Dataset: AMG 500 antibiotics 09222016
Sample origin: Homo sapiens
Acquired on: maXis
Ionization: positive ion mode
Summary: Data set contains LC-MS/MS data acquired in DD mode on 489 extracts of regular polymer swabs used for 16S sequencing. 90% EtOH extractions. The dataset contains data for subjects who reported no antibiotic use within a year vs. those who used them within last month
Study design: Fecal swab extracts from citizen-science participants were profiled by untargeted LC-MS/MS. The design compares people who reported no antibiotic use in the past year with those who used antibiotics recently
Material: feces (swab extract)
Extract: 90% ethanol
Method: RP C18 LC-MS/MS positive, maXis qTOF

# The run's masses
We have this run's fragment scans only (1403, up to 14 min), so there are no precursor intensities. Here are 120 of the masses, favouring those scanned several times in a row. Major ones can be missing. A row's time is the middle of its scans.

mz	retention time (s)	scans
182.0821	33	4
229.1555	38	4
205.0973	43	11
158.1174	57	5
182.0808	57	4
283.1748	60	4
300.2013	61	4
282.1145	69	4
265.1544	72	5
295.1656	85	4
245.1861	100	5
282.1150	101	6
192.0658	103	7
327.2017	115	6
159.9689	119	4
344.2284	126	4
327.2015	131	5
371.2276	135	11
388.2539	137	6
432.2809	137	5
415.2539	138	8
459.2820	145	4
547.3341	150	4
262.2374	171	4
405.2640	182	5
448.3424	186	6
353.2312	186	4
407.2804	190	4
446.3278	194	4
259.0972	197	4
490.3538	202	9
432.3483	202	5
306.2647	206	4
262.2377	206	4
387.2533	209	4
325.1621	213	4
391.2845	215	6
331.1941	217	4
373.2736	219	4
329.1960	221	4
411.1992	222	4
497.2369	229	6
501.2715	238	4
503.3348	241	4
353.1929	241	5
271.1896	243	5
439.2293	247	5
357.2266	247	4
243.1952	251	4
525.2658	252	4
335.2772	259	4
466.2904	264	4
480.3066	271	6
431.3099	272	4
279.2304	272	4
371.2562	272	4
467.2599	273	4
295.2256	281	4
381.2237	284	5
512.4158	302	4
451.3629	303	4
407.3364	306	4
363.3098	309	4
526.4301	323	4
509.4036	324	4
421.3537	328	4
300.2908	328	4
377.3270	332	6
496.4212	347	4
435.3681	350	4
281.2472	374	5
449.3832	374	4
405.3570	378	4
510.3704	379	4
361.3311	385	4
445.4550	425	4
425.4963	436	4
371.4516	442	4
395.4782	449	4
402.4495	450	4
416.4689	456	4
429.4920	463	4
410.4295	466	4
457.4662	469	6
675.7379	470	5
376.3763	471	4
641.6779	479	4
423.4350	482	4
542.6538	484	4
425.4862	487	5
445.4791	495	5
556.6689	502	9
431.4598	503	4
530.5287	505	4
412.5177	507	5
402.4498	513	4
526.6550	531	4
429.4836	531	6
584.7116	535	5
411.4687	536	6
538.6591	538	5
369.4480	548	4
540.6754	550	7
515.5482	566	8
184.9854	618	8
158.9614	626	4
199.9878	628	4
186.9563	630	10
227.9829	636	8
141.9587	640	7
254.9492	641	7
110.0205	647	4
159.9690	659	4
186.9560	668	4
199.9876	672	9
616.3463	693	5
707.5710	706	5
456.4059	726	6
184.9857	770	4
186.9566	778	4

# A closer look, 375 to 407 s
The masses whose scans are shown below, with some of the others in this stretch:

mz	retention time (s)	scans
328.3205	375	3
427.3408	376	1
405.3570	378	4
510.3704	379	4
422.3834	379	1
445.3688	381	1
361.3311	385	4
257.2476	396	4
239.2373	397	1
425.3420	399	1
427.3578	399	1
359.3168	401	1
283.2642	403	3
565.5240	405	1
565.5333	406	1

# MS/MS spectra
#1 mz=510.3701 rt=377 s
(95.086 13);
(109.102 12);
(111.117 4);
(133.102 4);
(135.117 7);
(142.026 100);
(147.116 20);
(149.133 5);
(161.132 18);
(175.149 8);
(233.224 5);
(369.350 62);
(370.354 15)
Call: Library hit: C1CC2(C)C(=CCC3C2CCC2(C)C(C(C)CCCC(C)C)CCC32)CC1OP(=O)(O)OCCN; C29H52NO4P; [M+H]+.
Peaks: 369.350 = C27H45+ | 175.149 = C13H19+ | 161.132 = C12H17+ | 149.133 = C11H17+ | 147.116 = C11H15+ | 142.026 = C2H9NO4P+ | 135.117 = C10H15+ | 133.102 = C10H13+ | 111.117 = C8H15+ | 109.102 = C8H13+ | 95.086 = C7H11+

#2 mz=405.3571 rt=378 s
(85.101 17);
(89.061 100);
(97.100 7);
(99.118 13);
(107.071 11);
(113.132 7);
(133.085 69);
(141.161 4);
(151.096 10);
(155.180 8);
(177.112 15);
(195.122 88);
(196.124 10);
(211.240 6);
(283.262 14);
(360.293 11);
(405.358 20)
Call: Ion formula C23H49O5+; adduct and structure open. Confidence 1.00. Class: Organooxygen compounds.
Peaks: 405.358 = C23H49O5+ precursor | 211.240 = C15H31+ | 195.122 = C8H19O5+ | 155.180 = C11H23+ | 151.096 = C6H15O4+ | 113.132 = C8H17+ | 107.071 = C4H11O3+ | 99.118 = C7H15+ | 85.101 = C6H13+

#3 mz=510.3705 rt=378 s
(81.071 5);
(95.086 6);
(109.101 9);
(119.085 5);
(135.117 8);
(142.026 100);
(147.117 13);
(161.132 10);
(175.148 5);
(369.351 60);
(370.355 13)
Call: C29H52NO4P, [M+H]+, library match (level 2). SMILES C(N)COP(=O)(O)OC1CCC2(C)C(=CCC3C2CCC2(C)C(C(C)CCCC(C)C)CCC32)C1.
Peaks: 369.351 = C27H45+ | 175.148 = C13H19+ | 161.132 = C12H17+ | 147.117 = C11H15+ | 142.026 = C2H9NO4P+ | 135.117 = C10H15+ | 119.085 = C9H11+ | 109.101 = C8H13+ | 95.086 = C7H11+ | 81.071 = C6H9+

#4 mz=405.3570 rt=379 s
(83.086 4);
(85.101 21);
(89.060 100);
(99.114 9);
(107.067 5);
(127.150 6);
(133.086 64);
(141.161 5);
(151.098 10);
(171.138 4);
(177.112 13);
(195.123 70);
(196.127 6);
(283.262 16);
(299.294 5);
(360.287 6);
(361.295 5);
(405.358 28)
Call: Ion formula C23H49O5+; adduct and structure open. Confidence 1.00. Class: Organooxygen compounds.
Peaks: 405.358 = C23H49O5+ precursor | 361.295 = C20H41O5+ | 299.294 = C19H39O2+ | 195.123 = C8H19O5+ | 171.138 = C10H19O2+ | 151.098 = C6H15O4+ | 85.101 = C6H13+ | 83.086 = C6H11+

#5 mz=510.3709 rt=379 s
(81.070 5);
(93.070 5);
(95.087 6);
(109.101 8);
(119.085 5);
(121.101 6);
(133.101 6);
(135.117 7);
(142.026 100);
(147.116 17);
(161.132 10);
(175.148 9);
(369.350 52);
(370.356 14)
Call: Level 2: C29H52NO4P | [M+H]+ | C1(OP(=O)(O)OCCN)CCC2(C)C(=CCC3C2CCC2(C)C(C(C)CCCC(C)C)CCC32)C1.
Peaks: 369.350 = C27H45+ | 175.148 = C13H19+ | 161.132 = C12H17+ | 147.116 = C11H15+ | 142.026 = C2H9NO4P+ | 135.117 = C10H15+ | 133.101 = C10H13+ | 121.101 = C9H13+ | 119.085 = C9H11+ | 109.101 = C8H13+ | 95.087 = C7H11+ | 93.070 = C7H9+ | 81.070 = C6H9+

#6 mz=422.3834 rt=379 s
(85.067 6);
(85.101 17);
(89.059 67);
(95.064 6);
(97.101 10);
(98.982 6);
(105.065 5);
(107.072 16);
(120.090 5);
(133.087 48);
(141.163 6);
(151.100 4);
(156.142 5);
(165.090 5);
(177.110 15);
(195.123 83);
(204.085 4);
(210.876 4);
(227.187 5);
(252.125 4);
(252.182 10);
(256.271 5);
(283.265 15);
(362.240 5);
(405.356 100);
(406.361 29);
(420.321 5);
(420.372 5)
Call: Ion formula C23H52NO5+; adduct and structure open. Another ion of the same compound would help confirm this. Confidence 0.94.
Peaks: 405.356 = C23H49O5+ | 252.182 = C11H26NO5+ | 195.123 = C8H19O5+ | 141.163 = C10H21+ | 97.101 = C7H13+ | 85.101 = C6H13+

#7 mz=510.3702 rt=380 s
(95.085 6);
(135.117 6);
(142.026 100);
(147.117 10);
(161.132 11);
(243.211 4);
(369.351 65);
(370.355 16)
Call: [M+H]+ of C29H52NO4P; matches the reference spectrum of CC12CCC3C(CC=C4CC(OP(=O)(O)OCCN)CCC43C)C1CCC2C(C)CCCC(C)C.
Peaks: 369.351 = C27H45+ | 243.211 = C18H27+ | 161.132 = C12H17+ | 147.117 = C11H15+ | 142.026 = C2H9NO4P+ | 135.117 = C10H15+ | 95.085 = C7H11+

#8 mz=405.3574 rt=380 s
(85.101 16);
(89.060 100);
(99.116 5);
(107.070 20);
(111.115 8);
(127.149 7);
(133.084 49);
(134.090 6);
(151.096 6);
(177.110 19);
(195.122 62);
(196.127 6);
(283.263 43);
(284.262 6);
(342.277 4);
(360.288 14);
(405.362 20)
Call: Tentatively 2-[2-[2-(2-pentadecoxyethoxy)ethoxy]ethoxy]ethanol, CCCCCCCCCCCCCCCOCCOCCOCCOCCO or a related isomer (C23H48O5, [M+H]+). Confidence 0.65. Class: Organooxygen compounds.
Peaks: 195.122 = C8H19O5+ | 151.096 = C6H15O4+ | 127.149 = C9H19+ | 107.070 = C4H11O3+ | 99.116 = C7H15+ | 85.101 = C6H13+

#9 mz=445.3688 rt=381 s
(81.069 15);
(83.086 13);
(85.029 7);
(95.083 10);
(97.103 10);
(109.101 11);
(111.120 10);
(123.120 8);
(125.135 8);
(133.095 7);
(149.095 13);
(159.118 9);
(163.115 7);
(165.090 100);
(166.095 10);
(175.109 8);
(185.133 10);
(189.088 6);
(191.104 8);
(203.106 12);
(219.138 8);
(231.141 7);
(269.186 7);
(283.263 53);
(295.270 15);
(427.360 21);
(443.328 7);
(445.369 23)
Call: Tentative composition C29H49O3+. Confidence 0.83.
Peaks: 445.369 = C29H49O3+ precursor | 427.360 = C29H47O2+ | 283.263 = C18H35O2+ | 219.138 = C14H19O2+ | 203.106 = C13H15O2+ | 185.133 = C14H17+ | 165.090 = C10H13O2+ | 159.118 = C12H15+ | 149.095 = C10H13O+ | 109.101 = C8H13+ | 85.029 = C4H5O2+ | 83.086 = C6H11+ | 81.069 = C6H9+

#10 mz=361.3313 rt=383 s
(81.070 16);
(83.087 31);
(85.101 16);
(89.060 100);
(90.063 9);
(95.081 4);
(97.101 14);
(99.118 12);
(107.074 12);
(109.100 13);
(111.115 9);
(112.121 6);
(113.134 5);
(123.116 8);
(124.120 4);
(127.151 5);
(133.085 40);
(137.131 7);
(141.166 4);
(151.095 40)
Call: Tentatively 2-[2-(2-pentadecoxyethoxy)ethoxy]ethanol, CCCCCCCCCCCCCCCOCCOCCOCCO or a related isomer (C21H44O4, [M+H]+). Confidence 0.69. Class: Organooxygen compounds.
Peaks: 151.095 = C6H15O4+ | 137.131 = C10H17+ | 123.116 = C9H15+ | 113.134 = C8H17+ | 97.101 = C7H13+ | 85.101 = C6H13+ | 81.070 = C6H9+

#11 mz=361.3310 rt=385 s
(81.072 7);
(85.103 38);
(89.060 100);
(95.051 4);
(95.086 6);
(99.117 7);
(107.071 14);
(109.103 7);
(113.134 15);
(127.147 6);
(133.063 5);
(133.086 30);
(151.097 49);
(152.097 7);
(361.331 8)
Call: Tentatively 2-[2-(2-pentadecoxyethoxy)ethoxy]ethanol, CCCCCCCCCCCCCCCOCCOCCOCCO or a related isomer (C21H44O4, [M+H]+). Confidence 0.60. Class: Organooxygen compounds. A better scan would help confirm this.
Peaks: 361.331 = C21H45O4+ precursor | 151.097 = C6H15O4+ | 127.147 = C9H19+ | 107.071 = C4H11O3+ | 99.117 = C7H15+ | 95.086 = C7H11+

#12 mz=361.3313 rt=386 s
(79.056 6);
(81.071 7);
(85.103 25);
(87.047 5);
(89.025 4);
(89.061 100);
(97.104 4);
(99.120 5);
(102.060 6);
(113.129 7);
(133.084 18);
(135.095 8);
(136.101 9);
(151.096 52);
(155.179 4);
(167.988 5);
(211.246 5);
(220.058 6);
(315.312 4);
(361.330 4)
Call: Tentative composition C21H45O4+. A better scan would help confirm this.

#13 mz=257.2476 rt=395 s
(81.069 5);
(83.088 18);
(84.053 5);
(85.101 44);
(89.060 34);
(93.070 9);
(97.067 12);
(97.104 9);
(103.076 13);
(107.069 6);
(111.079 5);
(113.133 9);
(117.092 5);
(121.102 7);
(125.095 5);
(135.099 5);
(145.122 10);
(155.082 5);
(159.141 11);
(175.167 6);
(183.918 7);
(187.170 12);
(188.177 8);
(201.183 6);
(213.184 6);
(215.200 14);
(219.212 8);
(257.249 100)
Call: Ion formula C16H33O2+; adduct and structure open. Confidence 1.00. Class: Fatty Acyls.
Peaks: 257.249 = C16H33O2+ precursor | 215.200 = C13H27O2+ | 213.184 = C13H25O2+ | 187.170 = C11H23O2+ | 145.122 = C8H17O2+ | 121.102 = C9H13+ | 117.092 = C6H13O2+ | 113.133 = C8H17+ | 111.079 = C7H11O+ | 103.076 = C5H11O2+ | 93.070 = C7H9+ | 85.101 = C6H13+ | 81.069 = C6H9+
Chance of each structure for C16H32O2 [M+H]+: Methyl pentadecanoate, CCCCCCCCCCCCCCC(=O)OC (0.25) | Palmitic acid, CCCCCCCCCCCCCCCC(=O)O (0.06) | not listed (0.69)

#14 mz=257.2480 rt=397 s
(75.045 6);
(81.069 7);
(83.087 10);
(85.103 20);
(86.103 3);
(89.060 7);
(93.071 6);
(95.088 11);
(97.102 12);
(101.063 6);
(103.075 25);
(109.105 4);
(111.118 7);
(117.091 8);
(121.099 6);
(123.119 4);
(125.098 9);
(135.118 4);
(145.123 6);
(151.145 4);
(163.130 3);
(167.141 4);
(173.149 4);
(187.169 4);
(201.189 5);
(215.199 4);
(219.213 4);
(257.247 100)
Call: Ion formula C16H33O2+; adduct and structure open.

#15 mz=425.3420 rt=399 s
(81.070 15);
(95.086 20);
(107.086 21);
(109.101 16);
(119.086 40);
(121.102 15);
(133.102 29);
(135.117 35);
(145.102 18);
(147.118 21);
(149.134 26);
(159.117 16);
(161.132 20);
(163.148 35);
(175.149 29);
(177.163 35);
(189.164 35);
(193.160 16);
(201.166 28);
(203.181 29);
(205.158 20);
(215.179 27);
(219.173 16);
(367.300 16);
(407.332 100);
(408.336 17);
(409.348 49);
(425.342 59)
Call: Ion formula C29H45O2+; adduct and structure open. Confidence 1.00.
Peaks: 425.342 = C29H45O2+ precursor | 407.332 = C29H43O+ | 367.300 = C26H39O+ | 219.173 = C15H23O+ | 215.179 = C16H23+ | 205.158 = C14H21O+ | 193.160 = C13H21O+ | 189.164 = C14H21+ | 177.163 = C13H21+ | 175.149 = C13H19+ | 163.148 = C12H19+ | 161.132 = C12H17+ | 159.117 = C12H15+ | 147.118 = C11H15+ | 135.117 = C10H15+ | 133.102 = C10H13+ | 121.102 = C9H13+ | 119.086 = C9H11+ | 109.101 = C8H13+ | 107.086 = C8H11+ | 95.086 = C7H11+ | 81.070 = C6H9+

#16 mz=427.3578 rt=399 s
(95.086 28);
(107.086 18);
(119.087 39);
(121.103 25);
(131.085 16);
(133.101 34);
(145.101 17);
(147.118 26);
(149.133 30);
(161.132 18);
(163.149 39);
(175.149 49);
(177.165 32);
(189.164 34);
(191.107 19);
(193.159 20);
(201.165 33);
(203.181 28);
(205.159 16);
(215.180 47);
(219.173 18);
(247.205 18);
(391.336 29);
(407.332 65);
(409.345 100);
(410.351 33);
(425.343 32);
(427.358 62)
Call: Likely formula C29H46O2 ([M+H]+, ion C29H47O2+). Confidence 0.74.
Peaks: 427.358 = C29H47O2+ precursor | 409.345 = C29H45O+ | 391.336 = C29H43+ | 247.205 = C17H27O+ | 219.173 = C15H23O+ | 215.180 = C16H23+ | 205.159 = C14H21O+ | 203.181 = C15H23+ | 201.165 = C15H21+ | 193.159 = C13H21O+ | 191.107 = C12H15O2+ | 189.164 = C14H21+ | 175.149 = C13H19+ | 163.149 = C12H19+ | 161.132 = C12H17+ | 149.133 = C11H17+ | 147.118 = C11H15+ | 145.101 = C11H13+ | 133.101 = C10H13+ | 131.085 = C10H11+ | 119.087 = C9H11+ | 107.086 = C8H11+ | 95.086 = C7H11+

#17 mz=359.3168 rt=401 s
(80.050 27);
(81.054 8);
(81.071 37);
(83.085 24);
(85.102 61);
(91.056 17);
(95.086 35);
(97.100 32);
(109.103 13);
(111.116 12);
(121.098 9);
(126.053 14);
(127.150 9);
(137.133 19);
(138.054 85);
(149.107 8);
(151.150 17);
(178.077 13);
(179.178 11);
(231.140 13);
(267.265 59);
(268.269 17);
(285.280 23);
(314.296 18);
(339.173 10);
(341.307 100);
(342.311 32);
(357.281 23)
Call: A weak lead: MG 18:0, C21H42O4, [M+H]+.

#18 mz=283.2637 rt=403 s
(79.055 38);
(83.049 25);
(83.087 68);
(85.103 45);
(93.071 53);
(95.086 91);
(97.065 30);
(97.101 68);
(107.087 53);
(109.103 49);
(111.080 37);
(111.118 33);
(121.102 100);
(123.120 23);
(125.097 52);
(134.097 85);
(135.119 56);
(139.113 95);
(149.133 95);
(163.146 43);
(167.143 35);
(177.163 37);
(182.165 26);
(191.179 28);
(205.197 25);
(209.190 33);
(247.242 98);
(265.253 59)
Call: Ion formula C18H35O2+; adduct and structure open. Confidence 1.00.
Peaks: 265.253 = C18H33O+ | 247.242 = C18H31+ | 209.190 = C14H25O+ | 167.143 = C11H19O+ | 149.133 = C11H17+ | 139.113 = C9H15O+ | 125.097 = C8H13O+ | 121.102 = C9H13+ | 111.118 = C8H15+ | 111.080 = C7H11O+ | 107.087 = C8H11+ | 97.101 = C7H13+ | 97.065 = C6H9O+ | 95.086 = C7H11+ | 93.071 = C7H9+ | 83.049 = C5H7O+ | 79.055 = C6H7+

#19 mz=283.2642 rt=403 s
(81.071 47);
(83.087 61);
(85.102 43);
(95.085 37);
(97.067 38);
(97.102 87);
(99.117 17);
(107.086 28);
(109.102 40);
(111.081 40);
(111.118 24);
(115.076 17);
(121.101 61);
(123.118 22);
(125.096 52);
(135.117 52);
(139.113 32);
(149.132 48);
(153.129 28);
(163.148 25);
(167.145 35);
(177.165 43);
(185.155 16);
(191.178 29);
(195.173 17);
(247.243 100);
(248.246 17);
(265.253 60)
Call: Ion formula C18H35O2+; adduct and structure open. Confidence 1.00.
Peaks: 265.253 = C18H33O+ | 247.243 = C18H31+ | 195.173 = C13H23O+ | 149.132 = C11H17+ | 139.113 = C9H15O+ | 135.117 = C10H15+ | 125.096 = C8H13O+ | 123.118 = C9H15+ | 121.101 = C9H13+ | 115.076 = C6H11O2+ | 111.118 = C8H15+ | 111.081 = C7H11O+ | 109.102 = C8H13+ | 107.086 = C8H11+ | 99.117 = C7H15+ | 97.102 = C7H13+ | 95.085 = C7H11+ | 85.102 = C6H13+ | 83.087 = C6H11+ | 81.071 = C6H9+

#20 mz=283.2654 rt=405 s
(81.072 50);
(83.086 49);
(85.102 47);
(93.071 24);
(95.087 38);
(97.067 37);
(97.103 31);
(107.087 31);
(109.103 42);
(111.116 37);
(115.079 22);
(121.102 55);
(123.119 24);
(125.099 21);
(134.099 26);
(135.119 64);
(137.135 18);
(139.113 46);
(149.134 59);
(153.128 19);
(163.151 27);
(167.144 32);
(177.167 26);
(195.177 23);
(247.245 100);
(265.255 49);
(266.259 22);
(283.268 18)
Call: Tentative composition C18H35O2+. A better scan would help confirm this.

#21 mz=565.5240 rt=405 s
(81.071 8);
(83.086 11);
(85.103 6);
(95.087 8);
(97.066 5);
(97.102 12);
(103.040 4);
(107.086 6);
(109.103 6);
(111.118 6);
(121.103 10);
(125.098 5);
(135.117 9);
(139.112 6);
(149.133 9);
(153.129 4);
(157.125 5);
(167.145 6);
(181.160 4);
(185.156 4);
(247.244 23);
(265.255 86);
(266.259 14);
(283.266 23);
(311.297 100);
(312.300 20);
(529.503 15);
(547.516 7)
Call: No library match. Formula: undetermined. Neutral losses: 2 H2O to 529.503. Small ions: 149.133 C11H17+, 135.117 C10H15+, 111.118 C8H15+, 107.086 C8H11+, 97.102 C7H13+, 97.066 C6H9O+, 83.086 C6H11+.

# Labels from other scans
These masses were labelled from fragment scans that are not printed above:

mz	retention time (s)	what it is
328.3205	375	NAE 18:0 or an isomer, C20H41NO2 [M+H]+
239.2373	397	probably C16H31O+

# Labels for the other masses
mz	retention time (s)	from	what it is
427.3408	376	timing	probably [M+Na]+ of the molecule that gives 405.3570 (C23H48O5), usually a lab contaminant
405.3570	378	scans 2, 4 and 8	tentatively 2-[2-[2-(2-pentadecoxyethoxy)ethoxy]ethoxy]ethanol or an isomer, C23H48O5 [M+H]+, usually a lab contaminant
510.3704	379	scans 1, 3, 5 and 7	putatively CC(C)CCCC(C)C1CCC2C3CC=C4CC(OP(=O)(O)OCCN)CCC4(C)C3CCC12C, C29H52NO4P [M+H]+
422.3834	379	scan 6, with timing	probably [M+NH4]+ of the molecule that gives 405.3570 (C23H48O5), usually a lab contaminant
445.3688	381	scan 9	tentatively C29H49O3+
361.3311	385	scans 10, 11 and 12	tentatively 2-[2-(2-pentadecoxyethoxy)ethoxy]ethanol or an isomer, C21H44O4 [M+H]+, usually a lab contaminant
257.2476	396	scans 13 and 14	C16H33O2+
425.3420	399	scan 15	C29H45O2+
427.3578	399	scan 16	probably C29H46O2 [M+H]+
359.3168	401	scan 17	tentatively MG 18:0, C21H42O4 [M+H]+
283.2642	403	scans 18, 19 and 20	C18H35O2+
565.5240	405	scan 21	no label
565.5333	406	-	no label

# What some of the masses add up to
- At 378 s, 3 masses probably come from one molecule, tentatively 2-[2-[2-(2-pentadecoxyethoxy)ethoxy]ethoxy]ethanol or an isomer (C23H48O5), usually a lab contaminant: 405.3570 [M+H]+, 427.3408 [M+Na]+ and 422.3834 [M+NH4]+.